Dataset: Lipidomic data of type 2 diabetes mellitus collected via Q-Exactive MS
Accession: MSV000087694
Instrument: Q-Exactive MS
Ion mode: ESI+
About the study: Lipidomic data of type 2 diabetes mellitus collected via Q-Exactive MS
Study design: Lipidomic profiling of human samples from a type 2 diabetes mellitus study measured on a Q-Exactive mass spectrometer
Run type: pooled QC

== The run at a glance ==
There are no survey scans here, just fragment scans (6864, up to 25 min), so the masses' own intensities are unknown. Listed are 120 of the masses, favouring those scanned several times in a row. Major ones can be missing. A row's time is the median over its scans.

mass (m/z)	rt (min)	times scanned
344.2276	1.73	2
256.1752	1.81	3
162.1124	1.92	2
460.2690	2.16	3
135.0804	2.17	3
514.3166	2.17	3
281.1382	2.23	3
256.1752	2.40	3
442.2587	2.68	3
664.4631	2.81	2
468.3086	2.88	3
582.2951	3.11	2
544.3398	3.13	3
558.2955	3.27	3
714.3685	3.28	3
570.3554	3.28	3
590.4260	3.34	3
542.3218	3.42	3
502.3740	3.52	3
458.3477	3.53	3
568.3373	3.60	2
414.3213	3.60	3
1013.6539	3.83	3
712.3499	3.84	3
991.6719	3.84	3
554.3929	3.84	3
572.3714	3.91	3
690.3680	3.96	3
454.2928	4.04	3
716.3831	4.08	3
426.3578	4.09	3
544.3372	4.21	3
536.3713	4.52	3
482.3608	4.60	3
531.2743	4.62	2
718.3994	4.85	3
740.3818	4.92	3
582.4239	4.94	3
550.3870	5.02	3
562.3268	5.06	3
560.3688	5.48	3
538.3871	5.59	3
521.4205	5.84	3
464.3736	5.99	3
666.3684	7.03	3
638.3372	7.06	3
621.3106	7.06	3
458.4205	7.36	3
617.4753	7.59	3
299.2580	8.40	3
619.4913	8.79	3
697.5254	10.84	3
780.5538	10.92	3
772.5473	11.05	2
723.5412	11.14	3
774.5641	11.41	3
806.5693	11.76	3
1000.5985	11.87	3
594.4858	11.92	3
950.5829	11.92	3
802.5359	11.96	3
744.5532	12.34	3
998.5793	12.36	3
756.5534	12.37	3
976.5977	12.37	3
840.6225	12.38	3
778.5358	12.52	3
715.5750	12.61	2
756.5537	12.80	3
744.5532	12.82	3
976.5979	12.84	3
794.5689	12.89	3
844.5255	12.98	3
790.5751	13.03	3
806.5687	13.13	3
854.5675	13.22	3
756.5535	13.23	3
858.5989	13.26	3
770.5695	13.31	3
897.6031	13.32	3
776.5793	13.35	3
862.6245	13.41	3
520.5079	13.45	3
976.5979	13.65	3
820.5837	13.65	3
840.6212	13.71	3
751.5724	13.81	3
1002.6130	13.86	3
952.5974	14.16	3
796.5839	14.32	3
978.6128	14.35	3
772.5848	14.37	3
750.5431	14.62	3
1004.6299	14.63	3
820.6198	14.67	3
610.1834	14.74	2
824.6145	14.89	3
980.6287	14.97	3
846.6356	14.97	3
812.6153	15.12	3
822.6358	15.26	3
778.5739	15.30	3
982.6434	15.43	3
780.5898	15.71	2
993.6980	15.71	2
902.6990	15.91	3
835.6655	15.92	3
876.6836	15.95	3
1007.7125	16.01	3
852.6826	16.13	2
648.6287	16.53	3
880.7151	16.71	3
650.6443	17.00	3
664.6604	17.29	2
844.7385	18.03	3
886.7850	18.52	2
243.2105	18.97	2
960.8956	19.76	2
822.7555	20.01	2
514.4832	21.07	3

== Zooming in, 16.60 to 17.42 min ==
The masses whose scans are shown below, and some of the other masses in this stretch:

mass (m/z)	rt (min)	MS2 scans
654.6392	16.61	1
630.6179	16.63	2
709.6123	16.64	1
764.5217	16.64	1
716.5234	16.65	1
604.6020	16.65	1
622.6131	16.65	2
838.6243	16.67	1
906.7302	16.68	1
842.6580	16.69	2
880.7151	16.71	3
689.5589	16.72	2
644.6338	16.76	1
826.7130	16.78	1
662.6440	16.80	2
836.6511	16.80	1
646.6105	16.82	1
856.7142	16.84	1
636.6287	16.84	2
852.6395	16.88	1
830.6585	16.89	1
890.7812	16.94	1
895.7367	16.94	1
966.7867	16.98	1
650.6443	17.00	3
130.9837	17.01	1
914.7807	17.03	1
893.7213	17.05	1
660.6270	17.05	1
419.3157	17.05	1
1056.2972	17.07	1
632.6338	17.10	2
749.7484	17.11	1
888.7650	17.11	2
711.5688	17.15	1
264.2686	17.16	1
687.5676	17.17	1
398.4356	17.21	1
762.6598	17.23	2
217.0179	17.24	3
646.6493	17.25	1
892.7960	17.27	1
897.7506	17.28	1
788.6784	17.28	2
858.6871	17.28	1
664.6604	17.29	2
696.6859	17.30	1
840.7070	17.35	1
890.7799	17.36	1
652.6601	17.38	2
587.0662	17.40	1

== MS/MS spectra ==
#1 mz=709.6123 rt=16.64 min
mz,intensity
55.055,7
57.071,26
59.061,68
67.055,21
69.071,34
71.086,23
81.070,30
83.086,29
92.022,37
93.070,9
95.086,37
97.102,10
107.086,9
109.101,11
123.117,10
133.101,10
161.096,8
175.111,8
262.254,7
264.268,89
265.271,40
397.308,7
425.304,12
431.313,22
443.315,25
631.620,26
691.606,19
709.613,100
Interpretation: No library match. No confident formula. Small ions: 133.101 C10H13+, 123.117 C9H15+, 109.101 C8H13+, 107.086 C8H11+, 97.102 C7H13+, 95.086 C7H11+, 93.070 C7H9+, 83.086 C6H11+, 81.070 C6H9+, 71.086 C5H11+, 69.071 C5H9+, 67.055 C5H7+.

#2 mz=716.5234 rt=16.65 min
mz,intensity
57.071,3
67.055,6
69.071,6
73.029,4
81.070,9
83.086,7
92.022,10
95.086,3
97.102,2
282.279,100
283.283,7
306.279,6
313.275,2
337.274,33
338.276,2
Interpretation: Best ion formula, uncertain: C39H75NO8P+.

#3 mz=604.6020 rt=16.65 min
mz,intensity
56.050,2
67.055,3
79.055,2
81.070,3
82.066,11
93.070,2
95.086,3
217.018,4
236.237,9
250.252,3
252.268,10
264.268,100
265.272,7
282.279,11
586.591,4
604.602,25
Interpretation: The fragments point to ceramide: Cer 18:1;O2/22:0, C40H79NO3, [M+H-H2O]+. Double-bond positions are not determined.
Peak assignments:
  82.066 = C5H8N+
  604.602 = precursor

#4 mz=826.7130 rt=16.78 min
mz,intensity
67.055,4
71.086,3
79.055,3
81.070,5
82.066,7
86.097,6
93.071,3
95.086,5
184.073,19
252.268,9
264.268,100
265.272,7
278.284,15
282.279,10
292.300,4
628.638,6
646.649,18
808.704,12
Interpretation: The fragments point to hexosylceramide: HexCer 18:1;O2/25:0, C49H95NO8, [M+H]+.
Peak assignments:
  81.070 = C6H9+
  82.066 = C5H8N+
  95.086 = C7H11+
  808.704 = C49H94NO7+ loss of H2O

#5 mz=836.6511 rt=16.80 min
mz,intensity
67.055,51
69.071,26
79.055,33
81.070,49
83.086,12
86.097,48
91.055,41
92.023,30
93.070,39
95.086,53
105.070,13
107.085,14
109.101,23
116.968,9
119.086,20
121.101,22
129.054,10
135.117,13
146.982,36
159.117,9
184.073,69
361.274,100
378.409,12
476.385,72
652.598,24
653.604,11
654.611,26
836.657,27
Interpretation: Best ion formula, uncertain: C49H91NO7P+. Confidence 0.87. Likely class: Glycerophospholipids.
Peak assignments:
  67.055 = C5H7+
  69.071 = C5H9+
  79.055 = C6H7+
  81.070 = C6H9+
  83.086 = C6H11+
  86.097 = C5H12N+
  91.055 = C7H7+
  93.070 = C7H9+
  95.086 = C7H11+
  105.070 = C8H9+
  107.085 = C8H11+
  109.101 = C8H13+
  119.086 = C9H11+
  121.101 = C9H13+
  129.054 = C6H9O3+
  135.117 = C10H15+
  159.117 = C12H15+
  184.073 = C5H15NO4P+
  836.657 = precursor

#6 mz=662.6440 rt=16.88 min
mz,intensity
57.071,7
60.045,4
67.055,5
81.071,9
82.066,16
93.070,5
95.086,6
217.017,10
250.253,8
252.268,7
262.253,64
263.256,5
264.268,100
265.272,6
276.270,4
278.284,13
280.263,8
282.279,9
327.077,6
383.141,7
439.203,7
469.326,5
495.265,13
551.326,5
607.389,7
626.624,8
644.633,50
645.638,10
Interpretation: [M+H]+ of Cer 43:2;O2, C43H83NO3 (rule-based lipid annotation). Only the total of carbons and double bonds is known.
Peak assignments:
  57.071 = C4H9+
  60.045 = C2H6NO+
  67.055 = C5H7+
  81.071 = C6H9+
  82.066 = C5H8N+
  93.070 = C7H9+
  95.086 = C7H11+
  250.253 = C17H32N+
  276.270 = C19H34N+
  278.284 = C19H36N+
  626.624 = C43H80NO+ loss of 2 H2O

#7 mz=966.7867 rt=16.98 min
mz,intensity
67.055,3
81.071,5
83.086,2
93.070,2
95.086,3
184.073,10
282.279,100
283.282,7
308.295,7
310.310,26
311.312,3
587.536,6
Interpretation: Best ion formula, uncertain: C57H109NO8P+.

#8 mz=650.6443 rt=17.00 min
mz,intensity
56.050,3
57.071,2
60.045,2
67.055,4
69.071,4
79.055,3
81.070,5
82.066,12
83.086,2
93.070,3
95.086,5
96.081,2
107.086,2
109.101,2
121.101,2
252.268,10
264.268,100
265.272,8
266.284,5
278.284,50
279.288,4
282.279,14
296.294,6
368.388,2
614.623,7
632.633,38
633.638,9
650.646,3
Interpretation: Level 3: Cer 42:1;O2 | C42H83NO3 | [M+H]+. Only the total of carbons and double bonds is known.
Peak assignments:
  81.070 = C6H9+
  82.066 = C5H8N+
  95.086 = C7H11+
  650.646 = precursor

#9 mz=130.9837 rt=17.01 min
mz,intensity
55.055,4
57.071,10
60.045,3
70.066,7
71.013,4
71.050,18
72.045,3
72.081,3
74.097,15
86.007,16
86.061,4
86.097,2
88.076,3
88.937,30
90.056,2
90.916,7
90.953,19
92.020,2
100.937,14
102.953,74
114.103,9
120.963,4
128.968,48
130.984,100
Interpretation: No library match. No confident formula. Neutral losses: C2H4 to 102.953, C3H6 to 88.937.

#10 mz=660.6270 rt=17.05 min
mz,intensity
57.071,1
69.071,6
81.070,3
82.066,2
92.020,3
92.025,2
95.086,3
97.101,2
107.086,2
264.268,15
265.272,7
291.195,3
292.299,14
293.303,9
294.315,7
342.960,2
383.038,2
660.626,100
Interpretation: Composition C41H83NNaO3+; not identified further. Another ion of the same compound would help confirm this.

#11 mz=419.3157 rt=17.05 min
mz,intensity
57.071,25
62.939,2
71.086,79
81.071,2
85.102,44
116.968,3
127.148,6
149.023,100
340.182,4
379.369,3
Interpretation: C26H43O4+; most likely C26H42O4 as [M+H]+. No structure assigned. Confidence 0.98. Likely class: Benzene and substituted derivatives.
Peak assignments:
  57.071 = C4H9+
  71.086 = C5H11+
  85.102 = C6H13+
  127.148 = C9H19+
  149.023 = C8H5O3+

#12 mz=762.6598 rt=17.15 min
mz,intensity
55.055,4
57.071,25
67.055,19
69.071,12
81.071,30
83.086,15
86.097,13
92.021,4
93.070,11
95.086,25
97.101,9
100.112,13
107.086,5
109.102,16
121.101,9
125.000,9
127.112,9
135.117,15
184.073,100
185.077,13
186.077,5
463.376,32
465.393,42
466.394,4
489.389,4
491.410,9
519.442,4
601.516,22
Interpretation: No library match. No confident formula. Small ions: 127.112 C8H15O+, 121.101 C9H13+, 109.102 C8H13+, 100.112 C6H14N+, 97.101 C7H13+, 95.086 C7H11+, 93.070 C7H9+, 86.097 C5H12N+, 83.086 C6H11+, 81.071 C6H9+, 69.071 C5H9+.

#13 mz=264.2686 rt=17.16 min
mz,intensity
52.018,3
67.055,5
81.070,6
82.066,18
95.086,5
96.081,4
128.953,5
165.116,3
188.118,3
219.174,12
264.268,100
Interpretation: Composition C18H34N+; not identified further. Possibly formed in the source. Confidence 0.95.
Peak assignments:
  52.018 = C3H2N+
  67.055 = C5H7+
  81.070 = C6H9+
  82.066 = C5H8N+
  95.086 = C7H11+
  96.081 = C6H10N+
  264.268 = precursor

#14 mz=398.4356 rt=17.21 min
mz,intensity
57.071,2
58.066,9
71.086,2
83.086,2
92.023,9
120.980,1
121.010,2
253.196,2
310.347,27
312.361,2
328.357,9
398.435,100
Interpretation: Composition C26H56NO+; not identified further. Confidence 0.99.
Peak assignments:
  57.071 = C4H9+
  58.066 = C3H8N+
  71.086 = C5H11+
  83.086 = C6H11+
  310.347 = C21H44N+ loss of C5H12O
  398.435 = precursor

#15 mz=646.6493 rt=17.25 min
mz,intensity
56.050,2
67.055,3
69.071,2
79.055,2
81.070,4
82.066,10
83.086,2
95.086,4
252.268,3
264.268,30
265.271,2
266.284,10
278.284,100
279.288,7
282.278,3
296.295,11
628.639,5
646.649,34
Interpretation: Composition C43H84NO2+; not identified further.

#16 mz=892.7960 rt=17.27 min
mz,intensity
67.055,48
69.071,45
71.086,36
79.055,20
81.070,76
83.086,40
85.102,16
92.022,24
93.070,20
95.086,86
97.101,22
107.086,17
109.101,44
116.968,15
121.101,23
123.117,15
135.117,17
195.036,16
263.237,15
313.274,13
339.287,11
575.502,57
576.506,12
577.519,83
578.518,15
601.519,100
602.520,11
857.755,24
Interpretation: Best ion formula, uncertain: C55H106NO7+. Confidence 0.81.
Peak assignments:
  67.055 = C5H7+
  69.071 = C5H9+
  71.086 = C5H11+
  79.055 = C6H7+
  81.070 = C6H9+
  83.086 = C6H11+
  85.102 = C6H13+
  93.070 = C7H9+
  95.086 = C7H11+
  97.101 = C7H13+
  107.086 = C8H11+
  109.101 = C8H13+
  121.101 = C9H13+
  123.117 = C9H15+
  135.117 = C10H15+
  313.274 = C19H37O3+
  577.519 = C37H69O4+

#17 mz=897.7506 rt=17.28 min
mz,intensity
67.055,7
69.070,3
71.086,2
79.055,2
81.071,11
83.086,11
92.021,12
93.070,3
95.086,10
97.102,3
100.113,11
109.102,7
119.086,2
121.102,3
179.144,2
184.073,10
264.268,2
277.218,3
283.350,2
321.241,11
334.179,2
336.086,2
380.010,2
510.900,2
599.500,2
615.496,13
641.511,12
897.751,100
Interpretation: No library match. No confident formula. Small ions: 121.102 C9H13+, 119.086 C9H11+, 109.102 C8H13+, 100.113 C6H14N+, 97.102 C7H13+, 95.086 C7H11+, 93.070 C7H9+, 83.086 C6H11+, 81.071 C6H9+, 79.055 C6H7+, 69.070 C5H9+, 67.055 C5H7+.

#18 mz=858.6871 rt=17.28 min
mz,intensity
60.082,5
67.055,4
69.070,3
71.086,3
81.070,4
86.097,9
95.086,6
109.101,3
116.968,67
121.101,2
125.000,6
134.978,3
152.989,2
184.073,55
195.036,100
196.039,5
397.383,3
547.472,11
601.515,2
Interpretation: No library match. No confident formula. Small ions: 95.086 C7H11+, 86.097 C5H12N+.

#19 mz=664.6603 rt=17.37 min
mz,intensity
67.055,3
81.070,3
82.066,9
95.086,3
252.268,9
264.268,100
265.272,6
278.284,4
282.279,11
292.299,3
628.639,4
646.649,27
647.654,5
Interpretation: Fragments are those of a ceramide. Mass fits Cer 18:1;O2/25:0, C43H85NO3, as [M+H]+. Double-bond positions are not determined.
Peak assignments:
  82.066 = C5H8N+

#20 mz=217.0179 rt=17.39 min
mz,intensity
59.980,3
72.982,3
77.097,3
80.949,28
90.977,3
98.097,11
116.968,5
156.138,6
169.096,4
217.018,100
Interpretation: Reads as inorganic or metal-containing ion. A better scan would help confirm this. Confidence 0.78.

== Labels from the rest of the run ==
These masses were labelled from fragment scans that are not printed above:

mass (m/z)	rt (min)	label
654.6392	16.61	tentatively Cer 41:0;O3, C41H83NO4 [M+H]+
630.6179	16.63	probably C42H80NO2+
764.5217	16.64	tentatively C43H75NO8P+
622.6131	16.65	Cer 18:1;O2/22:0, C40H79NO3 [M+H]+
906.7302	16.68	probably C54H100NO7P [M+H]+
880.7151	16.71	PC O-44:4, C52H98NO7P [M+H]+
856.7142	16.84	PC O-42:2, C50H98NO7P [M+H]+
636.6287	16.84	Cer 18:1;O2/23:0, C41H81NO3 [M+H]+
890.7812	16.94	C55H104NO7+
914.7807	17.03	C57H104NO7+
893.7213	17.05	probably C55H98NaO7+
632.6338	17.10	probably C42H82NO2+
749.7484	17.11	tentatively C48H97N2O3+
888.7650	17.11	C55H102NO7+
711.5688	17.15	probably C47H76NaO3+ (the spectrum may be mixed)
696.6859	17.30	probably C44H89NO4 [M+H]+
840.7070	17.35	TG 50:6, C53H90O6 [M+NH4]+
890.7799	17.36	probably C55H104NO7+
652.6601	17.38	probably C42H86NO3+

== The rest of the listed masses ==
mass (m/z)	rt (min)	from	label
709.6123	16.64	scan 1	not assigned
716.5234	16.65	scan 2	tentatively C39H75NO8P+
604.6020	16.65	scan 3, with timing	probably [M+H-H2O]+ of the molecule that gives 622.6131 (Cer 18:1;O2/22:0)
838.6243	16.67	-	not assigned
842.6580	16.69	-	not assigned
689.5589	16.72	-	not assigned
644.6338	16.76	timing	probably [M+H-H2O]+ of the molecule that gives 662.6440 (Cer 43:2;O2)
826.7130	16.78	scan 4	HexCer 18:1;O2/25:0, C49H95NO8 [M+H]+
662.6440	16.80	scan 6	Cer 43:2;O2, C43H83NO3 [M+H]+
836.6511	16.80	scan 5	tentatively C49H91NO7P+
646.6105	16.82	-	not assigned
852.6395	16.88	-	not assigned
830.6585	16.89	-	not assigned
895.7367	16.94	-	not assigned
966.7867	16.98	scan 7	tentatively C57H109NO8P+
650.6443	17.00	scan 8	Cer 42:1;O2, C42H83NO3 [M+H]+
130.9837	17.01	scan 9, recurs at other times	not assigned (perhaps background, or a peak's tail)
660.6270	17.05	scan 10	probably C41H83NNaO3+
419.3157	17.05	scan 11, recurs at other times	probably C26H42O4 [M+H]+ (perhaps background, or a peak's tail)
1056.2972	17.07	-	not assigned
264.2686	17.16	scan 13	C18H34N+
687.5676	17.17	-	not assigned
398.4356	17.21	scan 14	C26H56NO+
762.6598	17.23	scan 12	not assigned
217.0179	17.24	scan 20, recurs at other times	probably an inorganic or metal-containing ion (perhaps background, or a peak's tail)
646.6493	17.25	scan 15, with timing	probably [M+H-H2O]+ of the molecule that gives 664.6604 (Cer 18:1;O2/25:0)
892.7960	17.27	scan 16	tentatively C55H106NO7+
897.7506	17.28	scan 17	not assigned
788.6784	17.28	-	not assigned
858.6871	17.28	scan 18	not assigned
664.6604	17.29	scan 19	Cer 18:1;O2/25:0, C43H85NO3 [M+H]+
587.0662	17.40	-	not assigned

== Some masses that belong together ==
- At 16.65 min, 2 masses probably come from one molecule, Cer 18:1;O2/22:0 (C40H79NO3): 622.6131 [M+H]+ and 604.6020 [M+H-H2O]+.
- At 16.80 min, 2 masses probably come from one molecule, Cer 43:2;O2 (C43H83NO3): 662.6440 [M+H]+ and 644.6338 [M+H-H2O]+.
- At 17.29 min, 2 masses probably come from one molecule, Cer 18:1;O2/25:0 (C43H85NO3): 664.6604 [M+H]+ and 646.6493 [M+H-H2O]+.